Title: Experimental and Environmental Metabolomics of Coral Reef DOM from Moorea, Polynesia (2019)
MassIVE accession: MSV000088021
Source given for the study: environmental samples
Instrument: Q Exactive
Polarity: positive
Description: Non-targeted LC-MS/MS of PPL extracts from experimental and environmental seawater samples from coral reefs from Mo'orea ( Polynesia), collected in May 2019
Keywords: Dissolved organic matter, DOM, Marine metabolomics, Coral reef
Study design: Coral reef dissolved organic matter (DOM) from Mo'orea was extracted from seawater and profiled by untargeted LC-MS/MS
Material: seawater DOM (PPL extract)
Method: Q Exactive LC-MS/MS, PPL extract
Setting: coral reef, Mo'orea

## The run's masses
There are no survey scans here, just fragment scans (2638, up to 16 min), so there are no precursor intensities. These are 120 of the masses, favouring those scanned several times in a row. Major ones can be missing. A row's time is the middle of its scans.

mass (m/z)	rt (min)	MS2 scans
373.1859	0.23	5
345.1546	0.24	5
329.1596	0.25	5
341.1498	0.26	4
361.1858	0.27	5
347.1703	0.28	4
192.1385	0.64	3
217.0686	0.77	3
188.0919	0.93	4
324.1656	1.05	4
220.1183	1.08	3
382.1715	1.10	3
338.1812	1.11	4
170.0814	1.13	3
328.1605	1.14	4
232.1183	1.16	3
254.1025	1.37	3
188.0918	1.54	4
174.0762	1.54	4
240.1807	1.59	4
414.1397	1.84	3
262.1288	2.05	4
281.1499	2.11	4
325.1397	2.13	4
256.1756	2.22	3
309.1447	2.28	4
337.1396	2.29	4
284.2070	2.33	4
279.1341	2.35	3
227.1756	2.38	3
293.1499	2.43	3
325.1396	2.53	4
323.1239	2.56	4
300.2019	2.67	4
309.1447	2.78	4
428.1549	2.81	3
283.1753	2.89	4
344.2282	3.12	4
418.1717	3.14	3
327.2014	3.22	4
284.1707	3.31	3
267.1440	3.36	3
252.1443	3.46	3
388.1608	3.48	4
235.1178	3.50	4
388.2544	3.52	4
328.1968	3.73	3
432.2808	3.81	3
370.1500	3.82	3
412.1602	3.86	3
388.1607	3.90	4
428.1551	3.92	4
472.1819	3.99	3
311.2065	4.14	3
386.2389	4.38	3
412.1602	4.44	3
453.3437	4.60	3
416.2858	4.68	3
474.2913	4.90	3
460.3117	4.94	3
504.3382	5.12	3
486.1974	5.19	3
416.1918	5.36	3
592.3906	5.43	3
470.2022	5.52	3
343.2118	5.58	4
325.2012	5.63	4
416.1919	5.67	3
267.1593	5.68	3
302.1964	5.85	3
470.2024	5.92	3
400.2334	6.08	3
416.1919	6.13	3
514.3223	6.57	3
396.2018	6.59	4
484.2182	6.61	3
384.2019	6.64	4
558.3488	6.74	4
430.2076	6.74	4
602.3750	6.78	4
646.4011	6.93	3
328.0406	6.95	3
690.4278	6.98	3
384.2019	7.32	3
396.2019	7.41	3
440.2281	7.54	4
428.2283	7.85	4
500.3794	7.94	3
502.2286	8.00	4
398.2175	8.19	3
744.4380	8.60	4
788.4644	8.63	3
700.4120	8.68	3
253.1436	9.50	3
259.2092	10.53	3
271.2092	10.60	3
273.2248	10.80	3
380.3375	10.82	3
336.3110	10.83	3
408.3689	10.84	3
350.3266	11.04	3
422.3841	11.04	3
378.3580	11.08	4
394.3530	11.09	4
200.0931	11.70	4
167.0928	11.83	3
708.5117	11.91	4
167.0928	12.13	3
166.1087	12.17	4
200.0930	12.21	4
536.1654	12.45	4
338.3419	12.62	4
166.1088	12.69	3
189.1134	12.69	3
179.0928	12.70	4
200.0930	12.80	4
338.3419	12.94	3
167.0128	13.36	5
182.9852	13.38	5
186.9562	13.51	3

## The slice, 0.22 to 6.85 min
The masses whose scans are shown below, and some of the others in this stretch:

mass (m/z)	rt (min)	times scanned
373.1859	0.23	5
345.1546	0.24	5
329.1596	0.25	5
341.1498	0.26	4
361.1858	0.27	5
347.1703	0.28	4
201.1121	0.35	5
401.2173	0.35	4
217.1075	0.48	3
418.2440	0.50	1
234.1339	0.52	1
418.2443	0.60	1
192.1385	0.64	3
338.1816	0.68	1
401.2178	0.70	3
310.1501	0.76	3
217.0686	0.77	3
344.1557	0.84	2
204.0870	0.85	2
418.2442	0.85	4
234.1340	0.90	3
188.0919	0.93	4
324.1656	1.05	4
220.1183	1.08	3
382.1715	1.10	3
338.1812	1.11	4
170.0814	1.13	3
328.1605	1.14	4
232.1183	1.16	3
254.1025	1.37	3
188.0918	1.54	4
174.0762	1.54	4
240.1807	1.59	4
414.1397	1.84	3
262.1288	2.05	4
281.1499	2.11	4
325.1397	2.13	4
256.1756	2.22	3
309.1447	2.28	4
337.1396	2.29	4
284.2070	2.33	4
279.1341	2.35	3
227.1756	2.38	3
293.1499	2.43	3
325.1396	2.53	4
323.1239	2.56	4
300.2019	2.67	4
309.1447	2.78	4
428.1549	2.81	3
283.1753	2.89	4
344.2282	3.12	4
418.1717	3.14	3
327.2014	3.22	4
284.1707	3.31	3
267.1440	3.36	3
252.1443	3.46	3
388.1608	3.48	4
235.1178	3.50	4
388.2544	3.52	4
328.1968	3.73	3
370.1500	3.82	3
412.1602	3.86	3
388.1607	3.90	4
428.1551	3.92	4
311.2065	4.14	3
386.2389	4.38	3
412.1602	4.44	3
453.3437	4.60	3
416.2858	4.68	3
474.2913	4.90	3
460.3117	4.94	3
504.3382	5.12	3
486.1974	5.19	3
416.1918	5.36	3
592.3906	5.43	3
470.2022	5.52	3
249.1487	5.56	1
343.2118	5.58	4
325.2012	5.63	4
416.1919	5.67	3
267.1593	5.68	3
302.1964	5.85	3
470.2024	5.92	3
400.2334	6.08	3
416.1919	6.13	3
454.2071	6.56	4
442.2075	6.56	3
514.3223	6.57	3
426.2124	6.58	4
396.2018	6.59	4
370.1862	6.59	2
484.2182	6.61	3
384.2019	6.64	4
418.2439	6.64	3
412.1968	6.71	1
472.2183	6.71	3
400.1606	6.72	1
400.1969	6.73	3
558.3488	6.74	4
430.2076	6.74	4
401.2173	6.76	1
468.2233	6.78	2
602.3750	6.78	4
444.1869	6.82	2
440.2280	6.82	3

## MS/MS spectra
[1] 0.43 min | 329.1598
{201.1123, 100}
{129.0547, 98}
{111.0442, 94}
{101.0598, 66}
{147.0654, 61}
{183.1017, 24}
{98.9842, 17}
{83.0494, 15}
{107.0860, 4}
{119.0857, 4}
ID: Ion formula C16H25O7+; adduct and structure open.
Structure candidates for C16H26O8 [M+H-H2O]+, most likely first: 6-[4-(5-carboxypentanoyloxy)butoxy]-6-oxohexanoic acid, O=C(O)CCCCC(=O)OCCCCOC(=O)CCCCC(=O)O 17%; 6-[3-(5-carboxypentanoyloxy)butoxy]-6-oxohexanoic acid, CC(CCOC(=O)CCCCC(=O)O)OC(=O)CCCCC(=O)O 12%; CC(COC(=O)CCCCC(=O)O)COC(=O)CCCCC(=O)O 12%; other 59%
Fragment ions: 83.0494: C5H7O+; 101.0598: C5H9O2+; 111.0442: C6H7O2+; 129.0547: C6H9O3+; 147.0654: C6H11O4+; 183.1017: C10H15O3+; 201.1123: C10H17O4+

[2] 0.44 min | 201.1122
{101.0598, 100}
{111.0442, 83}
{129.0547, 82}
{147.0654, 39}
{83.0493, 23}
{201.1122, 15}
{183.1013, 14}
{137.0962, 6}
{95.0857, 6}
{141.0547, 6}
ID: Ion formula C10H17O4+; adduct and structure open. Possibly formed in the source.
Fragment ions: 83.0493: C5H7O+; 95.0857: C7H11+; 101.0598: C5H9O2+; 111.0442: C6H7O2+ loss of C4H10O2; 129.0547: C6H9O3+ loss of C4H8O; 137.0962: C9H13O+ loss of CH2O2 + H2O; 141.0547: C7H9O3+ loss of C3H8O; 147.0654: C6H11O4+ loss of C4H6; 183.1013: C10H15O3+ loss of H2O; 201.1122: C10H17O4+ precursor

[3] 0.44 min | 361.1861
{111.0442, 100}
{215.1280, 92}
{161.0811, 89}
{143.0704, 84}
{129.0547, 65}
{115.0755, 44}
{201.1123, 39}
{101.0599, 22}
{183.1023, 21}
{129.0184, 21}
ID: Ion C17H29O8+, likely [M+H]+ of C17H28O8; structure open.
Fragment ions: 101.0599: C5H9O2+; 111.0442: C6H7O2+; 115.0755: C6H11O2+; 129.0184: C5H5O4+; 129.0547: C6H9O3+; 143.0704: C7H11O3+; 161.0811: C7H13O4+; 183.1023: C10H15O3+; 201.1123: C10H17O4+; 215.1280: C11H19O4+

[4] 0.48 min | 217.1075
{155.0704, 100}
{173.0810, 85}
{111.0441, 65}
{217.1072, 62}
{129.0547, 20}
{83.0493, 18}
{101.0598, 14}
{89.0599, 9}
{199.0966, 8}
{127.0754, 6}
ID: Ion formula C10H17O5+; adduct and structure open.
Fragment ions: 83.0493: C5H7O+; 89.0599: C4H9O2+; 101.0598: C5H9O2+; 111.0441: C6H7O2+; 127.0754: C7H11O2+ loss of C3H6O3; 129.0547: C6H9O3+ loss of C4H8O2; 155.0704: C8H11O3+ loss of C2H6O2; 173.0810: C8H13O4+ loss of C2H4O; 199.0966: C10H15O4+ loss of H2O; 217.1072: C10H17O5+ precursor

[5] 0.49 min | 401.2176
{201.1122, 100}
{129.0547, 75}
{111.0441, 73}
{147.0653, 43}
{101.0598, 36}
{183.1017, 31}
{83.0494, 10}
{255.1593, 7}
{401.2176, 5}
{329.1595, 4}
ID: Ion formula C20H33O8+; adduct and structure open.
Fragment ions: 83.0494: C5H7O+; 101.0598: C5H9O2+; 111.0441: C6H7O2+; 129.0547: C6H9O3+; 147.0653: C6H11O4+; 183.1017: C10H15O3+; 201.1122: C10H17O4+; 255.1593: C14H23O4+; 329.1595: C16H25O7+ loss of C4H8O; 401.2176: C20H33O8+ precursor

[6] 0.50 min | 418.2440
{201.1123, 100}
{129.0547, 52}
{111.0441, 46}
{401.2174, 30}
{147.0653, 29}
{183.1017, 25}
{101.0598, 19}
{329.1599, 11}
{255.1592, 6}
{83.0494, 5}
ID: Formula C20H32O8, ion [M+NH4]+. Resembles (AA-BD)2 cylic (O=C1CCCCC(=O)OCCCCOC(=O)CCCCC(=O)OCCCCO1) but not peak for peak; possibly an isomer.
Fragment ions: 83.0494: C5H7O+; 101.0598: C5H9O2+; 111.0441: C6H7O2+; 129.0547: C6H9O3+; 147.0653: C6H11O4+; 183.1017: C10H15O3+; 201.1123: C10H17O4+; 255.1592: C14H23O4+; 401.2174: C20H33O8+ loss of NH3

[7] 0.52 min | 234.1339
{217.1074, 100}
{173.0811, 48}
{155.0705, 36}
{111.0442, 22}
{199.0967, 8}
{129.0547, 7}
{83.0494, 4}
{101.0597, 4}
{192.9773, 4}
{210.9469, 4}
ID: Ion formula C10H20NO5+; adduct and structure open.
Fragment ions: 83.0494: C5H7O+; 101.0597: C5H9O2+; 111.0442: C6H7O2+; 129.0547: C6H9O3+; 155.0705: C8H11O3+; 173.0811: C8H13O4+ loss of C2H7NO; 199.0967: C10H15O4+ loss of H2O + NH3; 217.1074: C10H17O5+ loss of NH3

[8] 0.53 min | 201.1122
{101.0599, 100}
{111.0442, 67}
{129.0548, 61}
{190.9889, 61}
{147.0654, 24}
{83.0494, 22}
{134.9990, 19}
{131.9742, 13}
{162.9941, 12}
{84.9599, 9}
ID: Ion formula C10H17O4+; adduct and structure open. Possibly formed in the source.
Fragment ions: 83.0494: C5H7O+; 101.0599: C5H9O2+; 111.0442: C6H7O2+ loss of C4H10O2; 129.0548: C6H9O3+ loss of C4H8O; 147.0654: C6H11O4+ loss of C4H6

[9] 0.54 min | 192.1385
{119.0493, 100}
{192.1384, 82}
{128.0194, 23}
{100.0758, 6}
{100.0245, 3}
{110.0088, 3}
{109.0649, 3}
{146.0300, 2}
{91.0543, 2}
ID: Ion formula C12H18NO+; adduct and structure open. Likely class: Benzene and substituted derivatives.
Fragment ions: 100.0758: C5H10NO+ loss of C7H8; 119.0493: C8H7O+ loss of C4H11N; 192.1384: C12H18NO+ precursor

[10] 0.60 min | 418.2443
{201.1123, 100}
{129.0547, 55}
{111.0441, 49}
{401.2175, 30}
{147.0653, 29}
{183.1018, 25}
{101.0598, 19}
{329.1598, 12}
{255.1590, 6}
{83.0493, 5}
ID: Tentative: (AA-BD)2 cylic (C20H32O8, [M+NH4]+), C1CCOC(=O)CCCCC(=O)OCCCCOC(=O)CCCCC(=O)OC1, or a close isomer.
Fragment ions: 83.0493: C5H7O+; 101.0598: C5H9O2+; 111.0441: C6H7O2+; 129.0547: C6H9O3+; 147.0653: C6H11O4+; 183.1018: C10H15O3+; 201.1123: C10H17O4+; 255.1590: C14H23O4+; 401.2175: C20H33O8+ loss of NH3

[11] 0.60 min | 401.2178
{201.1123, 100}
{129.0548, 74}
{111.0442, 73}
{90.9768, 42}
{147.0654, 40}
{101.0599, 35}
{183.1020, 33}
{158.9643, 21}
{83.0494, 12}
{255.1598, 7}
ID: Ion formula C20H33O8+; adduct and structure open.
Fragment ions: 83.0494: C5H7O+; 101.0599: C5H9O2+; 111.0442: C6H7O2+; 129.0548: C6H9O3+; 147.0654: C6H11O4+; 183.1020: C10H15O3+; 201.1123: C10H17O4+; 255.1598: C14H23O4+

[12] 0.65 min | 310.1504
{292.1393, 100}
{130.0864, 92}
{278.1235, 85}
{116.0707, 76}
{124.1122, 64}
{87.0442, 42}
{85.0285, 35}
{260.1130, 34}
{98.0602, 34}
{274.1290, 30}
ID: Ion formula C12H24NO8+; adduct and structure open.
Fragment ions: 85.0285: C4H5O2+; 87.0442: C4H7O2+; 98.0602: C5H8NO+; 116.0707: C5H10NO2+; 124.1122: C8H14N+; 130.0864: C6H12NO2+; 260.1130: C11H18NO6+; 274.1290: C12H20NO6+ loss of 2 H2O; 278.1235: C11H20NO7+ loss of CH4O; 292.1393: C12H22NO7+ loss of H2O

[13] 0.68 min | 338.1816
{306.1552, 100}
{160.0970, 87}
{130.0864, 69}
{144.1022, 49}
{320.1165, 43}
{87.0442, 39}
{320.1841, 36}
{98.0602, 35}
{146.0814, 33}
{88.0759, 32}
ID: Ion C14H28NO8+, likely [M+H]+ of C14H27NO8; structure open.
Fragment ions: 87.0442: C4H7O2+; 88.0759: C4H10NO+; 98.0602: C5H8NO+; 130.0864: C6H12NO2+; 144.1022: C7H14NO2+; 146.0814: C6H12NO3+; 160.0970: C7H14NO3+; 306.1552: C13H24NO7+ loss of CH4O

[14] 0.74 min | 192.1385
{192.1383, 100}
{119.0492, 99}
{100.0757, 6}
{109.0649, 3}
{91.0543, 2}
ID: Ion formula C12H18NO+; adduct and structure open. Likely class: Benzene and substituted derivatives.
Fragment ions: 100.0757: C5H10NO+ loss of C7H8; 119.0492: C8H7O+ loss of C4H11N; 192.1383: C12H18NO+ precursor

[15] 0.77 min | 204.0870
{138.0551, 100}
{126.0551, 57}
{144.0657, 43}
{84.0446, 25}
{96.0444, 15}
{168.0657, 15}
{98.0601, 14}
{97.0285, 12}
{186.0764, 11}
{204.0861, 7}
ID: Ion formula C8H14NO5+; adduct and structure open.
Fragment ions: 84.0446: C4H6NO+; 96.0444: C5H6NO+; 97.0285: C5H5O2+; 98.0601: C5H8NO+; 126.0551: C6H8NO2+ loss of C2H6O3; 138.0551: C7H8NO2+; 144.0657: C6H10NO3+ loss of C2H4O2; 168.0657: C8H10NO3+ loss of 2 H2O; 186.0764: C8H12NO4+ loss of H2O; 204.0861: C8H14NO5+ precursor

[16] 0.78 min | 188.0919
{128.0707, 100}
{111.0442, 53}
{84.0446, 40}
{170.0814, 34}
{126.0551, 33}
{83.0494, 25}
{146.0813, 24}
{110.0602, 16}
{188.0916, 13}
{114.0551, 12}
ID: Ion formula C8H14NO4+; adduct and structure open.
Fragment ions: 83.0494: C5H7O+; 84.0446: C4H6NO+; 110.0602: C6H8NO+ loss of C2H6O3; 111.0442: C6H7O2+ loss of C2H7NO2; 114.0551: C5H8NO2+ loss of C3H6O2; 126.0551: C6H8NO2+ loss of C2H6O2; 128.0707: C6H10NO2+ loss of C2H4O2; 146.0813: C6H12NO3+ loss of C2H2O; 170.0814: C8H12NO3+ loss of H2O; 188.0916: C8H14NO4+ precursor

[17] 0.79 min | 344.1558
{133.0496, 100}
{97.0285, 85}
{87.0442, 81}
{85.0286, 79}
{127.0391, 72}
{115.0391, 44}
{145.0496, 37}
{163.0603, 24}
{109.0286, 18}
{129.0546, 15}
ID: Ion C12H26NO10+, likely [M+NH4]+ of C12H22O10; structure open.
Fragment ions: 85.0286: C4H5O2+; 87.0442: C4H7O2+; 97.0285: C5H5O2+; 109.0286: C6H5O2+; 115.0391: C5H7O3+; 127.0391: C6H7O3+; 129.0546: C6H9O3+; 133.0496: C5H9O4+; 145.0496: C6H9O4+; 163.0603: C6H11O5+

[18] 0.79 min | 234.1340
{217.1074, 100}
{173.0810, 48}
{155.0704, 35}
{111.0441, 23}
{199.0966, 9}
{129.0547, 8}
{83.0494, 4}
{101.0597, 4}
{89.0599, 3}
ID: Ion formula C10H20NO5+; adduct and structure open.
Fragment ions: 83.0494: C5H7O+; 101.0597: C5H9O2+; 111.0441: C6H7O2+; 129.0547: C6H9O3+; 155.0704: C8H11O3+; 173.0810: C8H13O4+ loss of C2H7NO; 199.0966: C10H15O4+ loss of H2O + NH3; 217.1074: C10H17O5+ loss of NH3

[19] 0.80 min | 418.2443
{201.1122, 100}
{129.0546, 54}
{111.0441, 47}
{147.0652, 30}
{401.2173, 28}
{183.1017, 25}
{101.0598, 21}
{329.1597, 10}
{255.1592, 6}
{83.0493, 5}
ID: Tentative: (AA-BD)2 cylic (C20H32O8, [M+NH4]+), O=C1CCCCC(=O)OCCCCOC(=O)CCCCC(=O)OCCCCO1, or a close isomer.
Fragment ions: 83.0493: C5H7O+; 101.0598: C5H9O2+; 111.0441: C6H7O2+; 129.0546: C6H9O3+; 147.0652: C6H11O4+; 183.1017: C10H15O3+; 201.1122: C10H17O4+; 255.1592: C14H23O4+; 401.2173: C20H33O8+ loss of NH3

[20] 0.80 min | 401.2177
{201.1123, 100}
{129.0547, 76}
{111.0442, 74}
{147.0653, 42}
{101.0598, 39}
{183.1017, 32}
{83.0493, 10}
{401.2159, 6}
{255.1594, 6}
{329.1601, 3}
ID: Ion formula C20H33O8+; adduct and structure open. Likely class: Carboxylic acids and derivatives.
Fragment ions: 83.0493: C5H7O+; 101.0598: C5H9O2+; 111.0442: C6H7O2+; 129.0547: C6H9O3+; 147.0653: C6H11O4+; 183.1017: C10H15O3+; 201.1123: C10H17O4+; 255.1594: C14H23O4+; 401.2159: C20H33O8+ precursor

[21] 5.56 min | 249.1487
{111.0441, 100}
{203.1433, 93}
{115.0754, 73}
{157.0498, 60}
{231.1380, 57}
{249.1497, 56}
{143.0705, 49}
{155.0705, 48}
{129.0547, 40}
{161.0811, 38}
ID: Ion formula C15H21O3+; adduct and structure open.
Fragment ions: 111.0441: C6H7O2+; 115.0754: C6H11O2+; 129.0547: C6H9O3+; 143.0705: C7H11O3+; 155.0705: C8H11O3+ loss of C7H10; 203.1433: C14H19O+ loss of CH2O2; 231.1380: C15H19O2+ loss of H2O; 249.1497: C15H21O3+ precursor

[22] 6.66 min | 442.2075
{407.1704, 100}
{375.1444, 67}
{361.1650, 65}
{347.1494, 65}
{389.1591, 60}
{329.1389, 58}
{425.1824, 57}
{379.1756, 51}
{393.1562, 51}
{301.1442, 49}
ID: Ion C21H32NO9+, likely [M+NH4]+ of C21H28O9; structure open.
Fragment ions: 301.1442: C18H21O4+; 329.1389: C19H21O5+; 347.1494: C19H23O6+; 361.1650: C20H25O6+; 375.1444: C20H23O7+; 379.1756: C20H27O7+ loss of CH5NO2; 389.1591: C21H25O7+ loss of 2 H2O + NH3; 393.1562: C20H25O8+; 407.1704: C21H27O8+ loss of H2O + NH3; 425.1824: C21H29O9+ loss of NH3

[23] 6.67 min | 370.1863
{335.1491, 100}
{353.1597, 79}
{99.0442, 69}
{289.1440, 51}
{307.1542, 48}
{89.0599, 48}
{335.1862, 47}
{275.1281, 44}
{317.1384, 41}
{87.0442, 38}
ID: Ion C18H28NO7+, likely [M+NH4]+ of C18H24O7; structure open.
Fragment ions: 87.0442: C4H7O2+; 89.0599: C4H9O2+; 99.0442: C5H7O2+; 275.1281: C16H19O4+; 289.1440: C17H21O4+; 307.1542: C17H23O5+ loss of CH5NO2; 317.1384: C18H21O5+ loss of 2 H2O + NH3; 335.1491: C18H23O6+ loss of H2O + NH3; 353.1597: C18H25O7+ loss of NH3

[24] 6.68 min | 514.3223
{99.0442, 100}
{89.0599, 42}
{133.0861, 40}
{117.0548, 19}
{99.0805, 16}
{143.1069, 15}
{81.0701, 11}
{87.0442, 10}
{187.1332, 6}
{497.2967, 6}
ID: Ion C23H48NO11+, likely [M+NH4]+ of C23H44O11; structure open.
Fragment ions: 81.0701: C6H9+; 87.0442: C4H7O2+; 89.0599: C4H9O2+; 99.0442: C5H7O2+; 99.0805: C6H11O+; 117.0548: C5H9O3+; 133.0861: C6H13O3+; 143.1069: C8H15O2+; 187.1332: C10H19O3+; 497.2967: C23H45O11+ loss of NH3

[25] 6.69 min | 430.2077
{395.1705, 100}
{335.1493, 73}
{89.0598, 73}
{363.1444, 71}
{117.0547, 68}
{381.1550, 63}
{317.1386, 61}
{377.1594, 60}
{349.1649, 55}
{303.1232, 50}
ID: Ion formula C20H32NO9+; adduct and structure open.
Fragment ions: 89.0598: C4H9O2+; 117.0547: C5H9O3+; 303.1232: C17H19O5+; 317.1386: C18H21O5+; 335.1493: C18H23O6+; 349.1649: C19H25O6+; 363.1444: C19H23O7+; 377.1594: C20H25O7+ loss of 2 H2O + NH3; 381.1550: C19H25O8+; 395.1705: C20H27O8+ loss of H2O + NH3

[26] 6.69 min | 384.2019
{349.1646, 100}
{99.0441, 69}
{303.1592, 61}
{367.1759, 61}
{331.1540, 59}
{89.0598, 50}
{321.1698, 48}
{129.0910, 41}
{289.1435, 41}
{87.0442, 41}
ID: Ion C19H30NO7+, likely [M+NH4]+ of C19H26O7; structure open.
Fragment ions: 87.0442: C4H7O2+; 89.0598: C4H9O2+; 99.0441: C5H7O2+; 129.0910: C7H13O2+; 289.1435: C17H21O4+; 303.1592: C18H23O4+; 321.1698: C18H25O5+ loss of CH5NO2; 331.1540: C19H23O5+ loss of 2 H2O + NH3; 349.1646: C19H25O6+ loss of H2O + NH3; 367.1759: C19H27O7+ loss of NH3

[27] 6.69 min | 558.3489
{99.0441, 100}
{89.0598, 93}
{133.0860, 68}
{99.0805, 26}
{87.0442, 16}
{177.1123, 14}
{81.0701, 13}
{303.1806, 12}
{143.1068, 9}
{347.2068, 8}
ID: Ion C25H52NO12+, likely [M+NH4]+ of C25H48O12; structure open.
Fragment ions: 81.0701: C6H9+; 87.0442: C4H7O2+; 89.0598: C4H9O2+; 99.0441: C5H7O2+; 99.0805: C6H11O+; 133.0860: C6H13O3+; 143.1068: C8H15O2+; 177.1123: C8H17O4+; 303.1806: C15H27O6+

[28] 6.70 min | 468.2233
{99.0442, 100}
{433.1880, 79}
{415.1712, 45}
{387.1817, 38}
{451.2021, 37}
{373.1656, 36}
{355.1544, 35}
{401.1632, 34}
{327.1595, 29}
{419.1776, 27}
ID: Ion C23H34NO9+, likely [M+NH4]+ of C23H30O9; structure open.
Fragment ions: 99.0442: C5H7O2+; 327.1595: C20H23O4+; 355.1544: C21H23O5+; 373.1656: C21H25O6+; 387.1817: C22H27O6+

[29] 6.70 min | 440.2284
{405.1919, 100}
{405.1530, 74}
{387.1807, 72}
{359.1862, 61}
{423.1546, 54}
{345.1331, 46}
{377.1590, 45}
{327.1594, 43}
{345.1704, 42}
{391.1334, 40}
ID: Ion C22H34NO8+, likely [M+NH4]+ of C22H30O8; structure open.
Fragment ions: 327.1594: C20H23O4+; 345.1331: C19H21O6+; 345.1704: C20H25O5+; 359.1862: C21H27O5+; 377.1590: C20H25O7+; 387.1807: C22H27O6+ loss of 2 H2O + NH3; 405.1919: C22H29O7+ loss of H2O + NH3

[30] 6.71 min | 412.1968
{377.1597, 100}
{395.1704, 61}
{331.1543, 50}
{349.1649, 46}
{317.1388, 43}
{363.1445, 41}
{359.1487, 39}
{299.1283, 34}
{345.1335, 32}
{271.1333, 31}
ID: Ion C20H30NO8+, likely [M+NH4]+ of C20H26O8; structure open.
Fragment ions: 271.1333: C17H19O3+; 299.1283: C18H19O4+; 317.1388: C18H21O5+; 331.1543: C19H23O5+; 345.1335: C19H21O6+; 349.1649: C19H25O6+ loss of CH5NO2; 359.1487: C20H23O6+ loss of 2 H2O + NH3; 363.1445: C19H23O7+; 377.1597: C20H25O7+ loss of H2O + NH3; 395.1704: C20H27O8+ loss of NH3

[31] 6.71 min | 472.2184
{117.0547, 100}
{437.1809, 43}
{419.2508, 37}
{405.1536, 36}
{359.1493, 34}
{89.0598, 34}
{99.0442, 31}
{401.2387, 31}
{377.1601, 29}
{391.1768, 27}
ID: Ion C22H34NO10+, likely [M+NH4]+ of C22H30O10; structure open.
Fragment ions: 89.0598: C4H9O2+; 99.0442: C5H7O2+; 117.0547: C5H9O3+; 359.1493: C20H23O6+; 377.1601: C20H25O7+; 391.1768: C21H27O7+; 405.1536: C21H25O8+; 437.1809: C22H29O9+ loss of H2O + NH3

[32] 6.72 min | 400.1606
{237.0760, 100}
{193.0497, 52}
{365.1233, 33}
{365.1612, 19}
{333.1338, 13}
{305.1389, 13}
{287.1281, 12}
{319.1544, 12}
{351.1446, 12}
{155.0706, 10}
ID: Ion C18H26NO9+, likely [M+NH4]+ of C18H22O9; structure open.
Fragment ions: 155.0706: C8H11O3+; 193.0497: C10H9O4+; 237.0760: C12H13O5+; 287.1281: C17H19O4+; 305.1389: C17H21O5+ loss of CH5NO4; 365.1233: C18H21O8+ loss of H2O + NH3

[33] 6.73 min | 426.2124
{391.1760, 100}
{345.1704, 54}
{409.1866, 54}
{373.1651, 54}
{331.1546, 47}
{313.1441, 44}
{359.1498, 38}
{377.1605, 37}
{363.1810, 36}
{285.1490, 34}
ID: Ion C21H32NO8+, likely [M+NH4]+ of C21H28O8; structure open.
Fragment ions: 285.1490: C18H21O3+; 313.1441: C19H21O4+; 331.1546: C19H23O5+; 345.1704: C20H25O5+; 359.1498: C20H23O6+; 363.1810: C20H27O6+ loss of CH5NO2; 373.1651: C21H25O6+ loss of 2 H2O + NH3; 377.1605: C20H25O7+; 391.1760: C21H27O7+ loss of H2O + NH3; 409.1866: C21H29O8+ loss of NH3

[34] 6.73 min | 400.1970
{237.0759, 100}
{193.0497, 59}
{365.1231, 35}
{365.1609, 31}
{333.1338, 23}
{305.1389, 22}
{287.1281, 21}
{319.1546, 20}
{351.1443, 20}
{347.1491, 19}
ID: Ion C19H30NO8+, likely [M+NH4]+ of C19H26O8; structure open.
Fragment ions: 193.0497: C10H9O4+; 237.0759: C12H13O5+; 287.1281: C17H19O4+; 305.1389: C17H21O5+; 319.1546: C18H23O5+; 333.1338: C18H21O6+; 347.1491: C19H23O6+ loss of 2 H2O + NH3; 351.1443: C18H23O7+; 365.1609: C19H25O7+ loss of H2O + NH3

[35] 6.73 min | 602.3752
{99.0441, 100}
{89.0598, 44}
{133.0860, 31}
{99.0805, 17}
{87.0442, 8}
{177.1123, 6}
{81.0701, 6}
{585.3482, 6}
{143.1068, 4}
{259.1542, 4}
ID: Ion C27H56NO13+, likely [M+NH4]+ of C27H52O13; structure open.
Fragment ions: 81.0701: C6H9+; 87.0442: C4H7O2+; 89.0598: C4H9O2+; 99.0441: C5H7O2+; 99.0805: C6H11O+; 133.0860: C6H13O3+; 143.1068: C8H15O2+; 177.1123: C8H17O4+; 259.1542: C13H23O5+; 585.3482: C27H53O13+ loss of NH3

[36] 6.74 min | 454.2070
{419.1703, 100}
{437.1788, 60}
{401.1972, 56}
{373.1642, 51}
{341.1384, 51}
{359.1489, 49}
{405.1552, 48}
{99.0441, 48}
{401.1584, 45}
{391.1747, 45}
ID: Ion C22H32NO9+, likely [M+NH4]+ of C22H28O9; structure open.
Fragment ions: 99.0441: C5H7O2+; 341.1384: C20H21O5+; 359.1489: C20H23O6+; 373.1642: C21H25O6+; 391.1747: C21H27O7+ loss of CH5NO2; 401.1584: C22H25O7+ loss of 2 H2O + NH3; 405.1552: C21H25O8+; 419.1703: C22H27O8+ loss of H2O + NH3

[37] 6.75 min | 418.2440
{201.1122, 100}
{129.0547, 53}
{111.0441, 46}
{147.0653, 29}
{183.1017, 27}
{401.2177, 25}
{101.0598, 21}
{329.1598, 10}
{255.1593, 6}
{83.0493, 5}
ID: Level 3: C20H32O8 | [M+NH4]+ | (AA-BD)2 cylic or isomer | O=C1CCCCC(=O)OCCCCOC(=O)CCCCC(=O)OCCCCO1.
Fragment ions: 83.0493: C5H7O+; 101.0598: C5H9O2+; 111.0441: C6H7O2+; 129.0547: C6H9O3+; 147.0653: C6H11O4+; 183.1017: C10H15O3+; 201.1122: C10H17O4+; 255.1593: C14H23O4+; 401.2177: C20H33O8+ loss of NH3

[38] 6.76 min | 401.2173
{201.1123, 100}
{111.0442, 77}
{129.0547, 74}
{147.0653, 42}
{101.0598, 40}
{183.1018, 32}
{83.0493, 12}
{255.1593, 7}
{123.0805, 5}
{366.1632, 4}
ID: Ion formula C20H33O8+; adduct and structure open.
Fragment ions: 83.0493: C5H7O+; 101.0598: C5H9O2+; 111.0442: C6H7O2+; 123.0805: C8H11O+; 129.0547: C6H9O3+; 147.0653: C6H11O4+; 183.1018: C10H15O3+; 201.1123: C10H17O4+; 255.1593: C14H23O4+

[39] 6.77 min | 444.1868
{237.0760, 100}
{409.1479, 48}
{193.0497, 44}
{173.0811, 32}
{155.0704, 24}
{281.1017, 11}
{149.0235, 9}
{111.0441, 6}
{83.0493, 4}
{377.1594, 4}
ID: Ion C20H30NO10+, likely [M+NH4]+ of C20H26O10; structure open.
Fragment ions: 83.0493: C5H7O+; 111.0441: C6H7O2+; 149.0235: C8H5O3+; 155.0704: C8H11O3+; 173.0811: C8H13O4+; 193.0497: C10H9O4+; 237.0760: C12H13O5+; 281.1017: C14H17O6+

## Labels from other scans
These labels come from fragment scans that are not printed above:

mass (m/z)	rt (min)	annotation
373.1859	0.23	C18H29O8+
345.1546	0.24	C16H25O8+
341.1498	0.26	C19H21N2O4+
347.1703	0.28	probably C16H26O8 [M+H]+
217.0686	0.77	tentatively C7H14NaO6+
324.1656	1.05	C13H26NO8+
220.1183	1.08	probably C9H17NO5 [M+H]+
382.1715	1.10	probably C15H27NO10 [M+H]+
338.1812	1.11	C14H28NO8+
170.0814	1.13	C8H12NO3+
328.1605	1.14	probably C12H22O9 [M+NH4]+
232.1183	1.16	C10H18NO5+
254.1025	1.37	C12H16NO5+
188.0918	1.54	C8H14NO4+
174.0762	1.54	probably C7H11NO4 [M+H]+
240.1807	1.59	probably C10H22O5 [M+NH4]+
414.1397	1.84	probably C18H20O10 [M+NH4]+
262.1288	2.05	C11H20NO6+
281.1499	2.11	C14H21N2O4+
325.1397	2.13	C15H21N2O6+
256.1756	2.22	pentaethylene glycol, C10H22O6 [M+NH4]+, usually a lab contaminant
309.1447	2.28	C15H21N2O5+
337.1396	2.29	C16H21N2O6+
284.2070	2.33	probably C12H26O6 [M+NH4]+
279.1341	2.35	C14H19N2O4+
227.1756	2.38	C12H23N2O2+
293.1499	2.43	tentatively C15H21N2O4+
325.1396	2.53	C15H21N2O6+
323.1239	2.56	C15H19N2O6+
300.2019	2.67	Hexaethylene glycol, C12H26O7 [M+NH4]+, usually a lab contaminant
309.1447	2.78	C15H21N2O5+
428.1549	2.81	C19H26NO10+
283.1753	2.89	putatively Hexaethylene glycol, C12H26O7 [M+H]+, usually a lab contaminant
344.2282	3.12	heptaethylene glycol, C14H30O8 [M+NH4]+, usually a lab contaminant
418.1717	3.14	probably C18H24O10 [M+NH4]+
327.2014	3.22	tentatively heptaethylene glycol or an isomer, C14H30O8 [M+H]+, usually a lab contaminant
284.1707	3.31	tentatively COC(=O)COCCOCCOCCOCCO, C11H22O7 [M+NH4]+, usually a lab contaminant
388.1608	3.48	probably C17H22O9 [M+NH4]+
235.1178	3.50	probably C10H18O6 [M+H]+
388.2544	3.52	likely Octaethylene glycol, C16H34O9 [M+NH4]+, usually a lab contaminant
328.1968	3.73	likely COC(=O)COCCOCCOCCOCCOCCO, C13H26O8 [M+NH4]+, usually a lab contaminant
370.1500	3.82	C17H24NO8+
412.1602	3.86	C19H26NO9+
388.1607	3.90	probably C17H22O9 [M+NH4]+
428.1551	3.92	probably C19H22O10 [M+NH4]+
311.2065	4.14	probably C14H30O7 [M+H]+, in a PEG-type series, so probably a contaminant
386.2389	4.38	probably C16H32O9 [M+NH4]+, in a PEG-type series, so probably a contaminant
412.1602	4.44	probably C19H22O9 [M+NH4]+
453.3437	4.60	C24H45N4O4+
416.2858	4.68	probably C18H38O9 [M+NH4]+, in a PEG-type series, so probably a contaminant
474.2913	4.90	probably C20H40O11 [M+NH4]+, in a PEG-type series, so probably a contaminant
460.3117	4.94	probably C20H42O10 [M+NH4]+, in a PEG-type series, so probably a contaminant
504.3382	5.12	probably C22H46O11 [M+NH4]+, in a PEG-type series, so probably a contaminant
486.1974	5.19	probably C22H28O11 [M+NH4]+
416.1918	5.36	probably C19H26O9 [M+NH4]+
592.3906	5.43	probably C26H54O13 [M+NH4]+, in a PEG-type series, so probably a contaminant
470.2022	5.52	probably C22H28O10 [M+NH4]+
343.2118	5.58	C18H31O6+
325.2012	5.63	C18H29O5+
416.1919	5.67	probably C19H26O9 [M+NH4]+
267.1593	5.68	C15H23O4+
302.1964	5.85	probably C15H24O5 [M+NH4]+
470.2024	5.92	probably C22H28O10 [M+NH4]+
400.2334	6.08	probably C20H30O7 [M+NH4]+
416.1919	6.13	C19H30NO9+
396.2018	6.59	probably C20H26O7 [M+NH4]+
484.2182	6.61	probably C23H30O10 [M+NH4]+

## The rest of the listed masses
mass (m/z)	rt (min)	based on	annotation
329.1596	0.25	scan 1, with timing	probably [M+H-H2O]+ of the molecule that gives 347.1703 (C16H26O8)
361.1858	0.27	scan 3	probably C17H28O8 [M+H]+
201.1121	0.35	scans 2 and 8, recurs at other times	C10H17O4+ (perhaps background, or a peak's tail)
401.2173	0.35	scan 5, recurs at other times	C20H33O8+ (perhaps background, or a peak's tail)
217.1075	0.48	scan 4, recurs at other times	C10H17O5+ (perhaps background, or a peak's tail)
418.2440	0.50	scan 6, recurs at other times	tentatively (AA-BD)2 cylic or an isomer, C20H32O8 [M+NH4]+, usually a lab contaminant (perhaps background, or a peak's tail)
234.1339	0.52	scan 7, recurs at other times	C10H20NO5+ (perhaps background, or a peak's tail)
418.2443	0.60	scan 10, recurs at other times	tentatively (AA-BD)2 cylic or an isomer, C20H32O8 [M+NH4]+, usually a lab contaminant (perhaps background, or a peak's tail)
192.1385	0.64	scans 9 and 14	C12H18NO+
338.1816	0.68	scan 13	probably C14H27NO8 [M+H]+
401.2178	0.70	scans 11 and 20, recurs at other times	C20H33O8+ (perhaps background, or a peak's tail)
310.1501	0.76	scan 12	C12H24NO8+
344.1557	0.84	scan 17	probably C12H22O10 [M+NH4]+
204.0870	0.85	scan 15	C8H14NO5+
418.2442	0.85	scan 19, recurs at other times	tentatively (AA-BD)2 cylic or an isomer, C20H32O8 [M+NH4]+, usually a lab contaminant (perhaps background, or a peak's tail)
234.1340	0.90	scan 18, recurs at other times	C10H20NO5+ (perhaps background, or a peak's tail)
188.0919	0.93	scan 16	C8H14NO4+
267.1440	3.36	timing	probably [M+H]+ of the molecule that gives 284.1707 (tentatively COC(=O)COCCOCCOCCOCCO), usually a lab contaminant
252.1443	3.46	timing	probably [M+NH4]+ of the molecule that gives 235.1178 (C10H18O6)
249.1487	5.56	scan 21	C15H21O3+
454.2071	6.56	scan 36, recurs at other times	probably C22H28O9 [M+NH4]+ (perhaps background, or a peak's tail)
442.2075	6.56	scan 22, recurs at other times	probably C21H28O9 [M+NH4]+ (perhaps background, or a peak's tail)
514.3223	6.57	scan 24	probably C23H44O11 [M+NH4]+, in a PEG-type series, so probably a contaminant
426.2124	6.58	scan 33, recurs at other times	probably C21H28O8 [M+NH4]+ (perhaps background, or a peak's tail)
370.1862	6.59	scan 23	probably C18H24O7 [M+NH4]+
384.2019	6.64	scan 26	probably C19H26O7 [M+NH4]+
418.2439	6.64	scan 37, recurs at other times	tentatively (AA-BD)2 cylic or an isomer, C20H32O8 [M+NH4]+, usually a lab contaminant (perhaps background, or a peak's tail)
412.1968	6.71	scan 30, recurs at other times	probably C20H26O8 [M+NH4]+ (perhaps background, or a peak's tail)
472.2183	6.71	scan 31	probably C22H30O10 [M+NH4]+
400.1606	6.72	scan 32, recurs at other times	probably C18H22O9 [M+NH4]+ (perhaps background, or a peak's tail)
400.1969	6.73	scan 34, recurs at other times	probably C19H26O8 [M+NH4]+ (perhaps background, or a peak's tail)
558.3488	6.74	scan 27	probably C25H48O12 [M+NH4]+, in a PEG-type series, so probably a contaminant
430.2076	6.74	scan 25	C20H32NO9+
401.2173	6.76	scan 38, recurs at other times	C20H33O8+ (perhaps background, or a peak's tail)
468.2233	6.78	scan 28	probably C23H30O9 [M+NH4]+
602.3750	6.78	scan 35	probably C27H52O13 [M+NH4]+, in a PEG-type series, so probably a contaminant
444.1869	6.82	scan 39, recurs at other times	probably C20H26O10 [M+NH4]+ (perhaps background, or a peak's tail)
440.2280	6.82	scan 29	probably C22H30O8 [M+NH4]+

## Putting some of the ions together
- At 0.28 min, 2 masses probably come from one molecule, C16H26O8: 347.1703 [M+H]+ and 329.1596 [M+H-H2O]+.
- At 3.31 min, 2 masses probably come from one molecule, tentatively COC(=O)COCCOCCOCCOCCO (C11H22O7), usually a lab contaminant: 284.1707 [M+NH4]+ and 267.1440 [M+H]+.
- At 3.50 min, 2 masses probably come from one molecule, C10H18O6: 235.1178 [M+H]+ and 252.1443 [M+NH4]+.